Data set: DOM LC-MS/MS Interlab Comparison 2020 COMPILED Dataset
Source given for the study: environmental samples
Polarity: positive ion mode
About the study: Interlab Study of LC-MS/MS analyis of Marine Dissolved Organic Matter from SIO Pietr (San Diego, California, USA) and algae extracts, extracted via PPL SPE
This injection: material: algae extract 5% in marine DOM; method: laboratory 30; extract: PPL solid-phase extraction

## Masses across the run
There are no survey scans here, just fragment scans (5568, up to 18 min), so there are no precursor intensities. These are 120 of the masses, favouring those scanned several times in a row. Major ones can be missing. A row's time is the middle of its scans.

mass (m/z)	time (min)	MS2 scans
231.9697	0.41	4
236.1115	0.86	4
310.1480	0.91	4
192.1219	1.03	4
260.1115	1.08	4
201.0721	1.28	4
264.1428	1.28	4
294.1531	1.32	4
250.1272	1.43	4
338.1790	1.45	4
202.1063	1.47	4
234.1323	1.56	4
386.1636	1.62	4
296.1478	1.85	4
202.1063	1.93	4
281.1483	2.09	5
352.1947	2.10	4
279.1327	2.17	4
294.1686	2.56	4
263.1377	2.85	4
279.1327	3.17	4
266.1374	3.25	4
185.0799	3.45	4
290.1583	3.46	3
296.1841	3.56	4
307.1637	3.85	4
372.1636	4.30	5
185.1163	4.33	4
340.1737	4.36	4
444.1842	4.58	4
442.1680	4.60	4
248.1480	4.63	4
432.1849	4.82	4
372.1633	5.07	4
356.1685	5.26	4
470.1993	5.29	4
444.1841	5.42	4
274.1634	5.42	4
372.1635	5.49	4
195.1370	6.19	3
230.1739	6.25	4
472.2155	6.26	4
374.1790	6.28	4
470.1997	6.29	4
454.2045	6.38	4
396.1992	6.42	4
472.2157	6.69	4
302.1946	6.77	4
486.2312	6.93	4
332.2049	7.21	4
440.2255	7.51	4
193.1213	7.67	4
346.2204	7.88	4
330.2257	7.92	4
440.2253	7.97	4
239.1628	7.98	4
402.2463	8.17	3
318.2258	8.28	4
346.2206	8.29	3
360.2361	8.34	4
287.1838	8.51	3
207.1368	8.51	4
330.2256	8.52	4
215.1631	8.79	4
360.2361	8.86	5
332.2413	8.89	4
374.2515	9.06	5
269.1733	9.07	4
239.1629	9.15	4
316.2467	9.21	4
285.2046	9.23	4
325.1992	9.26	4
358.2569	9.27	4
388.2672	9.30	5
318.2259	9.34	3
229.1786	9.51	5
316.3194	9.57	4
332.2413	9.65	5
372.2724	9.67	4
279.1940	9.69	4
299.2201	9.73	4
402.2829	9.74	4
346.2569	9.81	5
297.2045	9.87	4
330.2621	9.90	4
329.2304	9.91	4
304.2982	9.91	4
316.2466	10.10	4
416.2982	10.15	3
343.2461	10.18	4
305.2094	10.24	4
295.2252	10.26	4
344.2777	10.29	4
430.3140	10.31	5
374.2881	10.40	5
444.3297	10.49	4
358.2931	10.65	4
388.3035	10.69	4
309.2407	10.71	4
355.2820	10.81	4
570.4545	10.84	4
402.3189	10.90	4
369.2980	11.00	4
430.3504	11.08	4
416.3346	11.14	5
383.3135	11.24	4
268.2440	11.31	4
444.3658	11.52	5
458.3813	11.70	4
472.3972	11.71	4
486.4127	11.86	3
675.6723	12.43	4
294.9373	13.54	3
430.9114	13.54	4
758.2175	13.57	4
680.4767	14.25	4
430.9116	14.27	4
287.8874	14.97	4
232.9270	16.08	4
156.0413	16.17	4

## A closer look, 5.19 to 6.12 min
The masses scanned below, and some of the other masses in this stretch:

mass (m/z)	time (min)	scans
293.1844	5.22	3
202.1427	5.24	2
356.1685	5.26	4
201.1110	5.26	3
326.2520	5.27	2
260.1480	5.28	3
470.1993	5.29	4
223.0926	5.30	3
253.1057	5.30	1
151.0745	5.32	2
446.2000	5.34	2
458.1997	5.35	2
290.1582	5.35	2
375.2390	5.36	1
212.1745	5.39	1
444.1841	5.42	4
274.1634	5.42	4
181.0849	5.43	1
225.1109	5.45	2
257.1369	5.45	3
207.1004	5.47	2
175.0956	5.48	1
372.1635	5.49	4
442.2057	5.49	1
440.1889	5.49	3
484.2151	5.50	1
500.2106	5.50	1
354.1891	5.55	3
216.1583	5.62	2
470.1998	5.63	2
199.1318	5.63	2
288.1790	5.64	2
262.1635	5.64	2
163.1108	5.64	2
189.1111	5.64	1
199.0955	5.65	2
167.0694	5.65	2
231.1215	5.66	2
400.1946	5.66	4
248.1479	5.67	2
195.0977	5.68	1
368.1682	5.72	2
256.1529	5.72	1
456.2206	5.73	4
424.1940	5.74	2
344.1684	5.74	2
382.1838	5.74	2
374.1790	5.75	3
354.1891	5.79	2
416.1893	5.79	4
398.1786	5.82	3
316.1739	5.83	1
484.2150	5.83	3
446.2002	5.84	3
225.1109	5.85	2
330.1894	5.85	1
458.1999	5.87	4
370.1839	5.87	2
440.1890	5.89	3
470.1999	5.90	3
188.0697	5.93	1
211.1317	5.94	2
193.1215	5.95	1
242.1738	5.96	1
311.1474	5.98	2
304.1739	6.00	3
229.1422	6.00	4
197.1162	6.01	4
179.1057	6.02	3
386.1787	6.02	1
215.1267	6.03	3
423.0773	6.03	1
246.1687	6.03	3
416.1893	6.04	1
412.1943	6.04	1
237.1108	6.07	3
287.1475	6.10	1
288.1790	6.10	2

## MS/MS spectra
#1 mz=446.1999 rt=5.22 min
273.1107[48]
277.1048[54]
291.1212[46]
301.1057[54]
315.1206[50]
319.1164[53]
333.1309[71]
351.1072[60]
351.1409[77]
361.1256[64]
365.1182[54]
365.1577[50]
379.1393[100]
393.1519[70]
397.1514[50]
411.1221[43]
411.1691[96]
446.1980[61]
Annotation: Ion C20H32NO10+, likely [M+NH4]+ of C20H28O10; structure open.
Annotated peaks: 301.1057 C17H17O5+ | 315.1206 C18H19O5+ | 319.1164 C17H19O6+ | 333.1309 C18H21O6+ | 351.1409 C18H23O7+ | 361.1256 C19H21O7+ | 365.1577 C19H25O7+ | 393.1519 C20H25O8+ (2 H2O + NH3 lost) | 446.1980 C20H32NO10+ precursor

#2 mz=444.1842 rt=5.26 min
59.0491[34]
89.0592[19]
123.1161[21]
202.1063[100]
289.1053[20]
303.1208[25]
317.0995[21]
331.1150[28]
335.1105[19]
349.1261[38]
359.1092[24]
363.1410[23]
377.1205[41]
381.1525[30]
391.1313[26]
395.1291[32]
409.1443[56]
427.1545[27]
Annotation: Ion formula C20H30NO10+; adduct and structure open.
Annotated peaks: 59.0491 C3H7O+ | 89.0592 C4H9O2+ | 123.1161 C9H15+ | 202.1063 C9H16NO4+ | 303.1208 C17H19O5+ | 317.0995 C17H17O6+ | 331.1150 C18H19O6+ | 335.1105 C17H19O7+ | 349.1261 C18H21O7+ | 363.1410 C19H23O7+ | 377.1205 C19H21O8+ | 381.1525 C19H25O8+ (CH5NO2 lost)

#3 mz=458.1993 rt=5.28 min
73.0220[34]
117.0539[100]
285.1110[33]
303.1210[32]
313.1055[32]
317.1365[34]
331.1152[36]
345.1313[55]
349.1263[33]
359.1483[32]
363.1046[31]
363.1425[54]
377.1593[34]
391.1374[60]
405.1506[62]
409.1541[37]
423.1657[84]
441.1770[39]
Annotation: Ion C21H32NO10+, likely [M+NH4]+ of C21H28O10; structure open.
Annotated peaks: 117.0539 C5H9O3+ | 313.1055 C18H17O5+ | 317.1365 C18H21O5+ | 331.1152 C18H19O6+ | 345.1313 C19H21O6+ | 349.1263 C18H21O7+ | 363.1046 C18H19O8+ | 363.1425 C19H23O7+ | 391.1374 C20H23O8+

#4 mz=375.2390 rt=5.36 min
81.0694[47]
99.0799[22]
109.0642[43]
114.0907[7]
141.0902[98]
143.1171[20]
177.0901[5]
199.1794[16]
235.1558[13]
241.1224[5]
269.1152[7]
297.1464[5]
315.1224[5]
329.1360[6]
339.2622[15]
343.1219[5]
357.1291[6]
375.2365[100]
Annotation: Neutral losses: HCl to 339.2622. Fragments with one fitting formula: 143.1171 C7H15N2O+, 141.0902 C8H13O2+, 114.0907 C6H12NO+, 109.0642 C7H9O+, 99.0799 C6H11O+, 81.0694 C6H9+. No confident formula. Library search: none.

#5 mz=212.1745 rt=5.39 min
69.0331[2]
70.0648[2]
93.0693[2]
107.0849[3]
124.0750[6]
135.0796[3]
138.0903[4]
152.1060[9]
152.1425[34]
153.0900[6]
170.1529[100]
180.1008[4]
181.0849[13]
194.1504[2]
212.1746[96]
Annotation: Ion C11H22N3O+, likely [M+H]+ of C11H21N3O; structure open.
Annotated peaks: 124.0750 C7H10NO+ (C4H12N2 lost) | 152.1060 C9H14NO+ (C2H8N2 lost) | 152.1425 C10H18N+ (CH4N2O lost) | 170.1529 C10H20NO+ (CH2N2 lost) | 212.1746 C11H22N3O+ precursor

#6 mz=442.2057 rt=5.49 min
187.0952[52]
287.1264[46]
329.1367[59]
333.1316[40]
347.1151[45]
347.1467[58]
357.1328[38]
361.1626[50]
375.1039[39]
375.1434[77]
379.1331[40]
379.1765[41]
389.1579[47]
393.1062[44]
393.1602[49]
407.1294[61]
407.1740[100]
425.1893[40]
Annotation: Ion formula C21H32NO9+; adduct and structure open. A better scan would help confirm this.

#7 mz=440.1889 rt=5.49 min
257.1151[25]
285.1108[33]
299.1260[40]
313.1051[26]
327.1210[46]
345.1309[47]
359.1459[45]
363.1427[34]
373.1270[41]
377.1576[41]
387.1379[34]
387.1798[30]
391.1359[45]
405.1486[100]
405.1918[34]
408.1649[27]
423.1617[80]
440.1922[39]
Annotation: Ion C21H30NO9+, likely [M+NH4]+ of C21H26O9; structure open. A better scan would help confirm this.
Annotated peaks: 257.1151 C16H17O3+ | 299.1260 C18H19O4+ | 313.1051 C18H17O5+ | 327.1210 C19H19O5+ | 345.1309 C19H21O6+ | 359.1459 C20H23O6+ | 363.1427 C19H23O7+ (C2H7NO2 lost) | 373.1270 C20H21O7+ | 377.1576 C20H25O7+ (CH5NO2 lost) | 391.1359 C20H23O8+ | 423.1617 C21H27O9+ (NH3 lost) | 440.1922 C21H30NO9+ precursor

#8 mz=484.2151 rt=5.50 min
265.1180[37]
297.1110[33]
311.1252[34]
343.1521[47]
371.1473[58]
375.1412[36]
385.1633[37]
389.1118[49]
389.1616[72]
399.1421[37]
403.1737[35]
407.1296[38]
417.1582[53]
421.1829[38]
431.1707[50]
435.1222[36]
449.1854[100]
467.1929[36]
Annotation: Ion formula C23H34NO10+; adduct and structure open.

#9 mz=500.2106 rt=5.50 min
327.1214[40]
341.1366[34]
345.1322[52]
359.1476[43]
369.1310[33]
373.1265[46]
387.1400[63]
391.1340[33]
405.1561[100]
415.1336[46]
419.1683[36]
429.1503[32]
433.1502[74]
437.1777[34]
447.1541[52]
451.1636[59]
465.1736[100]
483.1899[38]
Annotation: Best ion formula, uncertain: C23H34NO11+.

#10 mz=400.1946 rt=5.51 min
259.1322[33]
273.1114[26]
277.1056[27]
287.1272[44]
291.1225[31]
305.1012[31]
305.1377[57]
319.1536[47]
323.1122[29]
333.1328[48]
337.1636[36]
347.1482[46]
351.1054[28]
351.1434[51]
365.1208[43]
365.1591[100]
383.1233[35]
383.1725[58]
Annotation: Ion C19H30NO8+, likely [M+NH4]+ of C19H26O8; structure open.

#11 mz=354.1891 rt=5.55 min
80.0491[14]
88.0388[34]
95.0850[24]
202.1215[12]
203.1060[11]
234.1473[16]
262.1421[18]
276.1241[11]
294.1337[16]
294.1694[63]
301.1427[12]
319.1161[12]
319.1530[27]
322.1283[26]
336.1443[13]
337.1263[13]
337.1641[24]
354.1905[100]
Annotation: Ion C18H28NO6+, likely [M+H]+ of C18H27NO6; structure open.
Annotated peaks: 80.0491 C5H6N+ | 88.0388 C3H6NO2+ | 95.0850 C7H11+ | 202.1215 C13H16NO+ | 203.1060 C13H15O2+ | 234.1473 C14H20NO2+ | 262.1421 C15H20NO3+ (C3H8O3 lost) | 301.1427 C18H21O4+ (2 H2O + NH3 lost) | 319.1530 C18H23O5+ (H2O + NH3 lost) | 354.1905 C18H28NO6+ precursor

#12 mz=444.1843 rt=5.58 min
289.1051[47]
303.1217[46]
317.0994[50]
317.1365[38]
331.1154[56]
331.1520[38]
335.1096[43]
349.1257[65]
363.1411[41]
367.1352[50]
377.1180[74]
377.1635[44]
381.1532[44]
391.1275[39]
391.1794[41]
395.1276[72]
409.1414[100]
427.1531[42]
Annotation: Ion C20H30NO10+, likely [M+NH4]+ of C20H26O10; structure open.
Annotated peaks: 303.1217 C17H19O5+ | 317.0994 C17H17O6+ | 317.1365 C18H21O5+ | 331.1154 C18H19O6+ | 331.1520 C19H23O5+ | 335.1096 C17H19O7+ | 349.1257 C18H21O7+ | 363.1411 C19H23O7+ | 381.1532 C19H25O8+ (CH5NO2 lost)

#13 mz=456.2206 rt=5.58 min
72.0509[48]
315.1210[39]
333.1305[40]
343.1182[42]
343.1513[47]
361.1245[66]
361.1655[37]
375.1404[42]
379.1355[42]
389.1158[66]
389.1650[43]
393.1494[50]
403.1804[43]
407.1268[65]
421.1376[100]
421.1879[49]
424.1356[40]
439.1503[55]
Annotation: Ion formula C22H34NO9+; adduct and structure open. Some main peaks are unassigned, so the spectrum may be mixed.

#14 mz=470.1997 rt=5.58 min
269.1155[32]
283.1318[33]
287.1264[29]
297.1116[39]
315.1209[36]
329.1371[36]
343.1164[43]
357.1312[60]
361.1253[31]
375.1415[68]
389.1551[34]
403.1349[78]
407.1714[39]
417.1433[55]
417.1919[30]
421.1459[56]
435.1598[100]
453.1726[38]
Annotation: Ion C22H32NO10+, likely [M+NH4]+ of C22H28O10; structure open.
Annotated peaks: 287.1264 C17H19O4+ | 329.1371 C19H21O5+ | 343.1164 C19H19O6+ | 357.1312 C20H21O6+ | 361.1253 C19H21O7+ | 375.1415 C20H23O7+ | 421.1459 C21H25O9+ | 453.1726 C22H29O10+ (NH3 lost)

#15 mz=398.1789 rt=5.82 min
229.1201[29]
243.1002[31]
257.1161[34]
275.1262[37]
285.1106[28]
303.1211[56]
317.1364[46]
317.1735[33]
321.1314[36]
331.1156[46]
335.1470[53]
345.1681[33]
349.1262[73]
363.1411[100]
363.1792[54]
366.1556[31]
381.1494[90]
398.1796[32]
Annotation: Ion C19H28NO8+, likely [M+NH4]+ of C19H24O8; structure open.
Annotated peaks: 229.1201 C15H17O2+ | 257.1161 C16H17O3+ | 275.1262 C16H19O4+ | 285.1106 C17H17O4+ | 303.1211 C17H19O5+ | 317.1364 C18H21O5+ | 321.1314 C17H21O6+ (C2H7NO2 lost) | 331.1156 C18H19O6+ | 335.1470 C18H23O6+ (CH5NO2 lost) | 349.1262 C18H21O7+ | 363.1411 C19H23O7+ (H2O + NH3 lost) | 398.1796 C19H28NO8+ precursor

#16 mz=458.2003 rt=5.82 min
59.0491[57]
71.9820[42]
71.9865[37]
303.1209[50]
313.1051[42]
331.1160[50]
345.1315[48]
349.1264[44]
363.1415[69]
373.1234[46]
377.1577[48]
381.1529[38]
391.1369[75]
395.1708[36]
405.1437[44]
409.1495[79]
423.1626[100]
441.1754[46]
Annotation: Ion C21H32NO10+, likely [M+NH4]+ of C21H28O10; structure open.
Annotated peaks: 59.0491 C3H7O+ | 313.1051 C18H17O5+ | 331.1160 C18H19O6+ | 345.1315 C19H21O6+ | 349.1264 C18H21O7+ | 363.1415 C19H23O7+ | 377.1577 C20H25O7+ | 381.1529 C19H25O8+ (C2H7NO2 lost) | 391.1369 C20H23O8+ | 423.1626 C21H27O9+ (H2O + NH3 lost)

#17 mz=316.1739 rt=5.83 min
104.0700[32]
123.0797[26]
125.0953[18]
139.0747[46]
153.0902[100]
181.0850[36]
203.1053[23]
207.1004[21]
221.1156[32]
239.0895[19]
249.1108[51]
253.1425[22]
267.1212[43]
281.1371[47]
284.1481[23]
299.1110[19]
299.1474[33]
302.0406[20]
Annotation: Ion formula C15H26NO6+; adduct and structure open.
Annotated peaks: 123.0797 C8H11O+ | 125.0953 C8H13O+ | 139.0747 C8H11O2+ | 153.0902 C9H13O2+ | 181.0850 C10H13O3+ | 203.1053 C13H15O2+ | 207.1004 C12H15O3+ | 221.1156 C13H17O3+ | 239.0895 C12H15O5+ | 249.1108 C14H17O4+ | 253.1425 C14H21O4+ (CH5NO2 lost) | 267.1212 C14H19O5+ | 281.1371 C15H21O5+ (H2O + NH3 lost) | 284.1481 C14H22NO5+ (CH4O lost) | 299.1474 C15H23O6+ (NH3 lost)

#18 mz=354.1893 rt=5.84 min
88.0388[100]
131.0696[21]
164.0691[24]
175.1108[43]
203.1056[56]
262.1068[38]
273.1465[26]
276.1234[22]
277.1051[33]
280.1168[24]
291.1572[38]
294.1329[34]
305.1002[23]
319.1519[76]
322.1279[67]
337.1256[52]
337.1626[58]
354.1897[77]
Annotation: Ion formula C18H28NO6+; adduct and structure open.
Annotated peaks: 131.0696 C6H11O3+ | 164.0691 C9H10NO2+ | 175.1108 C12H15O+ | 203.1056 C13H15O2+ | 273.1465 C17H21O3+ | 277.1051 C15H17O5+ | 280.1168 C14H18NO5+ (C4H10O lost) | 291.1572 C17H23O4+ (CH5NO2 lost) | 294.1329 C15H20NO5+ (C3H8O lost) | 319.1519 C18H23O5+ (H2O + NH3 lost) | 337.1626 C18H25O6+ (NH3 lost) | 354.1897 C18H28NO6+ precursor

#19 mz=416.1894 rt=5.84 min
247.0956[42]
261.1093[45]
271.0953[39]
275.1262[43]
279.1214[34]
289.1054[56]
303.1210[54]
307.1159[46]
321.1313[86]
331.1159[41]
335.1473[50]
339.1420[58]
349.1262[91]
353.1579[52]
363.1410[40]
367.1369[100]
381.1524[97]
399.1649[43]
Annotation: Ion C19H30NO9+, likely [M+NH4]+ of C19H26O9; structure open.
Annotated peaks: 271.0953 C16H15O4+ | 275.1262 C16H19O4+ | 279.1214 C15H19O5+ | 289.1054 C16H17O5+ | 303.1210 C17H19O5+ | 307.1159 C16H19O6+ | 321.1313 C17H21O6+ | 331.1159 C18H19O6+ | 335.1473 C18H23O6+ | 339.1420 C17H23O7+ (C2H7NO2 lost) | 349.1262 C18H21O7+ | 353.1579 C18H25O7+ (CH5NO2 lost) | 363.1410 C19H23O7+ (2 H2O + NH3 lost) | 367.1369 C18H23O8+ | 381.1524 C19H25O8+ (H2O + NH3 lost)

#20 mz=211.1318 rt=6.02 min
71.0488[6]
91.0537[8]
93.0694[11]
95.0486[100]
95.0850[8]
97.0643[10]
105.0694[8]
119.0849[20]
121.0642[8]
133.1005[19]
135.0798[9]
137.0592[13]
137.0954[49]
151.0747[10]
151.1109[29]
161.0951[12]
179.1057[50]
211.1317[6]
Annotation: Level 3: related to the [M+H]+ ion of Methyl jasmonate, CCC=CCC1C(=O)CCC1CC(=O)OC, with -CH2 (-14.0157 Da). Likely C12H18O3, observed as [M+H]+. Probably one CH2 fewer (demethylated form or lower homolog); the site is not known. The scaffold is a hypothesis.
Annotated peaks: 71.0488 C4H7O+ | 91.0537 C7H7+ | 93.0694 C7H9+ | 95.0486 C6H7O+ | 95.0850 C7H11+ | 97.0643 C6H9O+ | 105.0694 C8H9+ | 119.0849 C9H11+ (C3H8O3 lost) | 133.1005 C10H13+ (C2H6O3 lost) | 135.0798 C9H11O+ (C3H8O2 lost) | 137.0592 C8H9O2+ (C4H10O lost) | 137.0954 C9H13O+ (C3H6O2 lost) | 151.0747 C9H11O2+ (C3H8O lost) | 151.1109 C10H15O+ (C2H4O2 lost) | 161.0951 C11H13O+ | 179.1057 C11H15O2+ (CH4O lost) | 211.1317 C12H19O3+ precursor

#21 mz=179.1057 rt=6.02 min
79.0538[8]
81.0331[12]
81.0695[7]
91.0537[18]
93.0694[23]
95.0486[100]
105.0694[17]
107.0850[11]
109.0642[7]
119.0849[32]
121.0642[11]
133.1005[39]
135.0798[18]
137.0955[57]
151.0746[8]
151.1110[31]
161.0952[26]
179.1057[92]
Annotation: Ion formula C11H15O2+; adduct and structure open.
Annotated peaks: 79.0538 C6H7+ | 81.0331 C5H5O+ (C6H10O lost) | 81.0695 C6H9+ (C5H6O2 lost) | 91.0537 C7H7+ (C4H8O2 lost) | 93.0694 C7H9+ (C4H6O2 lost) | 95.0486 C6H7O+ (C5H8O lost) | 105.0694 C8H9+ (C3H6O2 lost) | 107.0850 C8H11+ (C3H4O2 lost) | 109.0642 C7H9O+ (C4H6O lost) | 119.0849 C9H11+ (C2H4O2 lost) | 121.0642 C8H9O+ (C3H6O lost) | 133.1005 C10H13+ (CH2O2 lost) | 135.0798 C9H11O+ (C2H4O lost) | 137.0955 C9H13O+ (C2H2O lost) | 151.0746 C9H11O2+ (C2H4 lost) | 151.1110 C10H15O+ (CO lost) | 161.0952 C11H13O+ (H2O lost) | 179.1057 C11H15O2+ precursor

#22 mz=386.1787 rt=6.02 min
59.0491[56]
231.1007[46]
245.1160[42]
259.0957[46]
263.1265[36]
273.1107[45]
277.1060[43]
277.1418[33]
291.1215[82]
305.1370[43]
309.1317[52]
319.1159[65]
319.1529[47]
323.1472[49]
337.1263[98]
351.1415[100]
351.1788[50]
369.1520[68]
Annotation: Ion C18H28NO8+, likely [M+NH4]+ of C18H24O8; structure open.
Annotated peaks: 59.0491 C3H7O+ | 245.1160 C15H17O3+ | 259.0957 C15H15O4+ | 263.1265 C15H19O4+ | 273.1107 C16H17O4+ | 277.1060 C15H17O5+ | 277.1418 C16H21O4+ | 291.1215 C16H19O5+ | 305.1370 C17H21O5+ | 309.1317 C16H21O6+ (C2H7NO2 lost) | 319.1159 C17H19O6+ | 323.1472 C17H23O6+ (CH5NO2 lost) | 337.1263 C17H21O7+ | 351.1415 C18H23O7+ (H2O + NH3 lost) | 369.1520 C18H25O8+ (NH3 lost)

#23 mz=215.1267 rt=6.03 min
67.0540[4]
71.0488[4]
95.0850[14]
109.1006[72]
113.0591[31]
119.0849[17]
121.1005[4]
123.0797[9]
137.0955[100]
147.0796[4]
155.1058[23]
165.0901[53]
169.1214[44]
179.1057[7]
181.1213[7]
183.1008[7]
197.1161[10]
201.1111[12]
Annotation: Ion formula C11H19O4+; adduct and structure open.
Annotated peaks: 95.0850 C7H11+ | 109.1006 C8H13+ | 113.0591 C6H9O2+ | 119.0849 C9H11+ | 123.0797 C8H11O+ (C3H8O3 lost) | 137.0955 C9H13O+ (C2H6O3 lost) | 155.1058 C9H15O2+ (C2H4O2 lost) | 165.0901 C10H13O2+ | 169.1214 C10H17O2+ (CH2O2 lost) | 179.1057 C11H15O2+ (2 H2O lost) | 183.1008 C10H15O3+ (CH4O lost) | 197.1161 C11H17O3+ (H2O lost) | 201.1111 C10H17O4+ (CH2 lost)

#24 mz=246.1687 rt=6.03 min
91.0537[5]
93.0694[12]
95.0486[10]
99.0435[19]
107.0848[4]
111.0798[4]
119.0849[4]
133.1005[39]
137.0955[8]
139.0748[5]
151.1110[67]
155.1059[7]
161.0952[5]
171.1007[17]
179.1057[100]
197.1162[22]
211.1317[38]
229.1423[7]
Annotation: Ion formula C12H24NO4+; adduct and structure open.
Annotated peaks: 91.0537 C7H7+ | 93.0694 C7H9+ | 95.0486 C6H7O+ | 99.0435 C5H7O2+ | 107.0848 C8H11+ | 133.1005 C10H13+ | 137.0955 C9H13O+ | 151.1110 C10H15O+ | 155.1059 C9H15O2+ (C3H9NO2 lost) | 161.0952 C11H13O+ | 171.1007 C9H15O3+ (C3H9NO lost) | 179.1057 C11H15O2+ | 197.1162 C11H17O3+ | 211.1317 C12H19O3+ (H2O + NH3 lost) | 229.1423 C12H21O4+ (NH3 lost)

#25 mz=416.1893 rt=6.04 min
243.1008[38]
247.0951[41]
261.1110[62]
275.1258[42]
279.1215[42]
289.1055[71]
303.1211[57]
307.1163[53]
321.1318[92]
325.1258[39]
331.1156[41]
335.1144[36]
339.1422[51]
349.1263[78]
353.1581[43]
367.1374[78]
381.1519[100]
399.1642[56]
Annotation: Ion C19H30NO9+, likely [M+NH4]+ of C19H26O9; structure open.
Annotated peaks: 275.1258 C16H19O4+ | 279.1215 C15H19O5+ | 289.1055 C16H17O5+ | 303.1211 C17H19O5+ | 307.1163 C16H19O6+ | 321.1318 C17H21O6+ | 325.1258 C16H21O7+ (C3H9NO2 lost) | 331.1156 C18H19O6+ | 339.1422 C17H23O7+ (C2H7NO2 lost) | 349.1263 C18H21O7+ | 353.1581 C18H25O7+ (CH5NO2 lost) | 367.1374 C18H23O8+ | 381.1519 C19H25O8+ (H2O + NH3 lost)

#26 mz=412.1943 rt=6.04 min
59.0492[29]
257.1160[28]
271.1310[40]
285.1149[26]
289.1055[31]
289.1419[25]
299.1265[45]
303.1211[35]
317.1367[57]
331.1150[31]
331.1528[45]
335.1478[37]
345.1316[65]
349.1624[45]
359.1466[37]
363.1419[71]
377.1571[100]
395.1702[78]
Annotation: Ion C20H30NO8+, likely [M+NH4]+ of C20H26O8; structure open.
Annotated peaks: 59.0492 C3H7O+ | 271.1310 C17H19O3+ | 289.1419 C17H21O4+ | 299.1265 C18H19O4+ | 303.1211 C17H19O5+ | 317.1367 C18H21O5+ | 331.1150 C18H19O6+ | 331.1528 C19H23O5+ | 335.1478 C18H23O6+ (C2H7NO2 lost) | 345.1316 C19H21O6+ | 349.1624 C19H25O6+ (CH5NO2 lost) | 359.1466 C20H23O6+ (2 H2O + NH3 lost) | 363.1419 C19H23O7+ | 377.1571 C20H25O7+ (H2O + NH3 lost)

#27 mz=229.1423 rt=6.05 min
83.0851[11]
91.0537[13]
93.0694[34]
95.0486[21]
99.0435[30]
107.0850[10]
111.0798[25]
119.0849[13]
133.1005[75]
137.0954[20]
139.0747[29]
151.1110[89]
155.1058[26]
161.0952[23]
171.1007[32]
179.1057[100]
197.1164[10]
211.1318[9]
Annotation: Ion C12H21O4+, likely [M+H]+ of C12H20O4; structure open.
Annotated peaks: 83.0851 C6H11+ | 91.0537 C7H7+ | 93.0694 C7H9+ | 95.0486 C6H7O+ | 99.0435 C5H7O2+ | 107.0850 C8H11+ | 111.0798 C7H11O+ | 119.0849 C9H11+ | 133.1005 C10H13+ | 137.0954 C9H13O+ (C3H8O3 lost) | 139.0747 C8H11O2+ (C4H10O2 lost) | 151.1110 C10H15O+ (C2H6O3 lost) | 155.1058 C9H15O2+ (C3H6O2 lost) | 161.0952 C11H13O+ | 171.1007 C9H15O3+ (C3H6O lost) | 179.1057 C11H15O2+ | 197.1164 C11H17O3+ (CH4O lost) | 211.1318 C12H19O3+ (H2O lost)

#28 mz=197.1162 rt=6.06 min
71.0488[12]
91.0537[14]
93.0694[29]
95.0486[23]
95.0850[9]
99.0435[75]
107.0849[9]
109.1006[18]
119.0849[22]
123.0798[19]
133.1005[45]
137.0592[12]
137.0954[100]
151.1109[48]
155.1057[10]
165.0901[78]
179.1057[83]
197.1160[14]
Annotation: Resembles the [M+H]+ spectrum of Methyl jasmonate (CCC=CCC1C(=O)CCC1CC(=O)OC, m/z 225.1485); the precursor differs by -C2H4. Likely C11H16O3, observed as [M+H]+. The formula is firmer than the structure.
Annotated peaks: 91.0537 C7H7+ | 93.0694 C7H9+ | 95.0486 C6H7O+ | 95.0850 C7H11+ | 107.0849 C8H11+ (C3H6O3 lost) | 109.1006 C8H13+ (C3H4O3 lost) | 119.0849 C9H11+ (C2H6O3 lost) | 123.0798 C8H11O+ (C3H6O2 lost) | 133.1005 C10H13+ (CH2O2 + H2O lost) | 137.0592 C8H9O2+ (C3H8O lost) | 137.0954 C9H13O+ (C2H4O2 lost) | 151.1109 C10H15O+ (CH2O2 lost) | 165.0901 C10H13O2+ (CH4O lost) | 179.1057 C11H15O2+ (H2O lost) | 197.1160 C11H17O3+ precursor

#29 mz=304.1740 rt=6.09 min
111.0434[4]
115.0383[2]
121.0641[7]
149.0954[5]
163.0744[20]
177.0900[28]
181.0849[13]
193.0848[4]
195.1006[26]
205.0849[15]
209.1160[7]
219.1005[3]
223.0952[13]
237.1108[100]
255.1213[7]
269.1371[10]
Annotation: Ion C14H26NO6+, likely [M+NH4]+ of C14H22O6; structure open.
Annotated peaks: 121.0641 C8H9O+ | 149.0954 C10H13O+ | 163.0744 C10H11O2+ | 177.0900 C11H13O2+ | 193.0848 C11H13O3+ | 195.1006 C11H15O3+ | 205.0849 C12H13O3+ | 209.1160 C12H17O3+ | 223.0952 C12H15O4+ | 237.1108 C13H17O4+ | 255.1213 C13H19O5+ | 269.1371 C14H21O5+ (H2O + NH3 lost)

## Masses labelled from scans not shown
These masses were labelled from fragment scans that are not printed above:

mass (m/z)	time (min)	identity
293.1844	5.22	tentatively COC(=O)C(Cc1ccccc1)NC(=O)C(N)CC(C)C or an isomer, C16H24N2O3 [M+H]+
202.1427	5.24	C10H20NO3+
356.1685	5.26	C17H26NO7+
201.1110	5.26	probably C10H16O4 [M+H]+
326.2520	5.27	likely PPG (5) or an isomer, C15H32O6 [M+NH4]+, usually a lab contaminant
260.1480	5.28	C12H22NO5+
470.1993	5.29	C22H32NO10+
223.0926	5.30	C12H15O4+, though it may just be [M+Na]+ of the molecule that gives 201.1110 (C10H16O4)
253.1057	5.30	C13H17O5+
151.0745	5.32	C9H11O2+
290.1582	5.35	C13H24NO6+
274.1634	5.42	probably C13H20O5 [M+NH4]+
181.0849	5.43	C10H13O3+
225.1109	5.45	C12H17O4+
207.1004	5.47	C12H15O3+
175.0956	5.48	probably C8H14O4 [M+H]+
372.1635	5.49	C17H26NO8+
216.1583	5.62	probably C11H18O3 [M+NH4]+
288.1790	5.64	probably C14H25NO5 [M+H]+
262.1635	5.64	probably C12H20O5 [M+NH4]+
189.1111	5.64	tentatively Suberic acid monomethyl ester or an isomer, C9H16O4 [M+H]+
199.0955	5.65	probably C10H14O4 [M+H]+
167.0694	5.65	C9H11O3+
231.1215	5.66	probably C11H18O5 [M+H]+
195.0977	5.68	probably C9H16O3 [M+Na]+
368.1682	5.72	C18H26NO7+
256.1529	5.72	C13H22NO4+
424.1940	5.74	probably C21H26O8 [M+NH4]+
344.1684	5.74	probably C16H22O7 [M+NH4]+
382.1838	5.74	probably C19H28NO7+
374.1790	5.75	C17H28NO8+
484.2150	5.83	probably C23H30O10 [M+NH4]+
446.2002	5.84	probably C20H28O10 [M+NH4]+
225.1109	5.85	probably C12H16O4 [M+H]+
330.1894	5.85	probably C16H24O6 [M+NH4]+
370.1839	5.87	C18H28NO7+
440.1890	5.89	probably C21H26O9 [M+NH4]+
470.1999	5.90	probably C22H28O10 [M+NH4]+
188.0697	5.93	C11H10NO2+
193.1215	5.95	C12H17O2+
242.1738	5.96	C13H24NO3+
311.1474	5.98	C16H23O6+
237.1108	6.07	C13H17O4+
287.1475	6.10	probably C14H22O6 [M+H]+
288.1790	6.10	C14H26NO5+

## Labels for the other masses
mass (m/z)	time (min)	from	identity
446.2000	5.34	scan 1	probably C20H28O10 [M+NH4]+
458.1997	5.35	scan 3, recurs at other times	probably C21H28O10 [M+NH4]+ (perhaps background, or a peak's tail)
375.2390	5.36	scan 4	unlabelled
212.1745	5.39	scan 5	probably C11H21N3O [M+H]+
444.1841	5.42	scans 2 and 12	probably C20H26O10 [M+NH4]+
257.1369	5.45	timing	probably [M+H]+ of the molecule that gives 274.1634 (C13H20O5)
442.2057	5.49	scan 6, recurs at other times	probably C21H32NO9+ (perhaps background, or a peak's tail)
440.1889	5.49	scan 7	probably C21H26O9 [M+NH4]+
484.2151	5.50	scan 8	probably C23H34NO10+
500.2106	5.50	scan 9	tentatively C23H34NO11+
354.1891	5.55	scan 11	probably C18H27NO6 [M+H]+
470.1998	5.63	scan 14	probably C22H28O10 [M+NH4]+
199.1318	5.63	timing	probably [M+H]+ of the molecule that gives 216.1583 (C11H18O3)
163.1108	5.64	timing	probably [M+H-2H2O]+ of the molecule that gives 216.1583 (C11H18O3)
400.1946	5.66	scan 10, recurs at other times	probably C19H26O8 [M+NH4]+ (perhaps background, or a peak's tail)
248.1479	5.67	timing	probably [M+NH4]+ of the molecule that gives 231.1215 (C11H18O5)
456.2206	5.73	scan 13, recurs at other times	probably C22H34NO9+ (the spectrum may be mixed) (perhaps background, or a peak's tail)
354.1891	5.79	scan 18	C18H28NO6+
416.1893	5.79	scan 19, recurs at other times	probably C19H26O9 [M+NH4]+ (perhaps background, or a peak's tail)
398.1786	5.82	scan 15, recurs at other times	probably C19H24O8 [M+NH4]+ (perhaps background, or a peak's tail)
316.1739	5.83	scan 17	C15H26NO6+
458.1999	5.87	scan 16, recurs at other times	probably C21H28O10 [M+NH4]+ (perhaps background, or a peak's tail)
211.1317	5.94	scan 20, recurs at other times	probably C12H18O3 [M+H]+ (perhaps background, or a peak's tail)
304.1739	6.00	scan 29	probably C14H22O6 [M+NH4]+
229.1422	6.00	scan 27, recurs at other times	probably C12H20O4 [M+H]+ (perhaps background, or a peak's tail)
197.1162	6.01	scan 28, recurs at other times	probably C11H16O3 [M+H]+ (perhaps background, or a peak's tail)
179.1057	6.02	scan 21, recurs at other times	C11H15O2+ (perhaps background, or a peak's tail)
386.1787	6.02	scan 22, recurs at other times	probably C18H24O8 [M+NH4]+ (perhaps background, or a peak's tail)
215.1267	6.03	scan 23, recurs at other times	C11H19O4+ (perhaps background, or a peak's tail)
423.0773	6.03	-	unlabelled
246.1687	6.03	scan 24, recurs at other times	C12H24NO4+ (perhaps background, or a peak's tail)
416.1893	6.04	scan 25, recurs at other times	probably C19H26O9 [M+NH4]+ (perhaps background, or a peak's tail)
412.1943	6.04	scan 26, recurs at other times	probably C20H26O8 [M+NH4]+ (perhaps background, or a peak's tail)

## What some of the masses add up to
- At 5.42 min, 2 masses probably come from one molecule, C13H20O5: 274.1634 [M+NH4]+ and 257.1369 [M+H]+.
- At 5.62 min, 3 masses probably come from one molecule, C11H18O3: 216.1583 [M+NH4]+, 199.1318 [M+H]+ and 163.1108 [M+H-2H2O]+.
- At 5.66 min, 2 masses probably come from one molecule, C11H18O5: 231.1215 [M+H]+ and 248.1479 [M+NH4]+.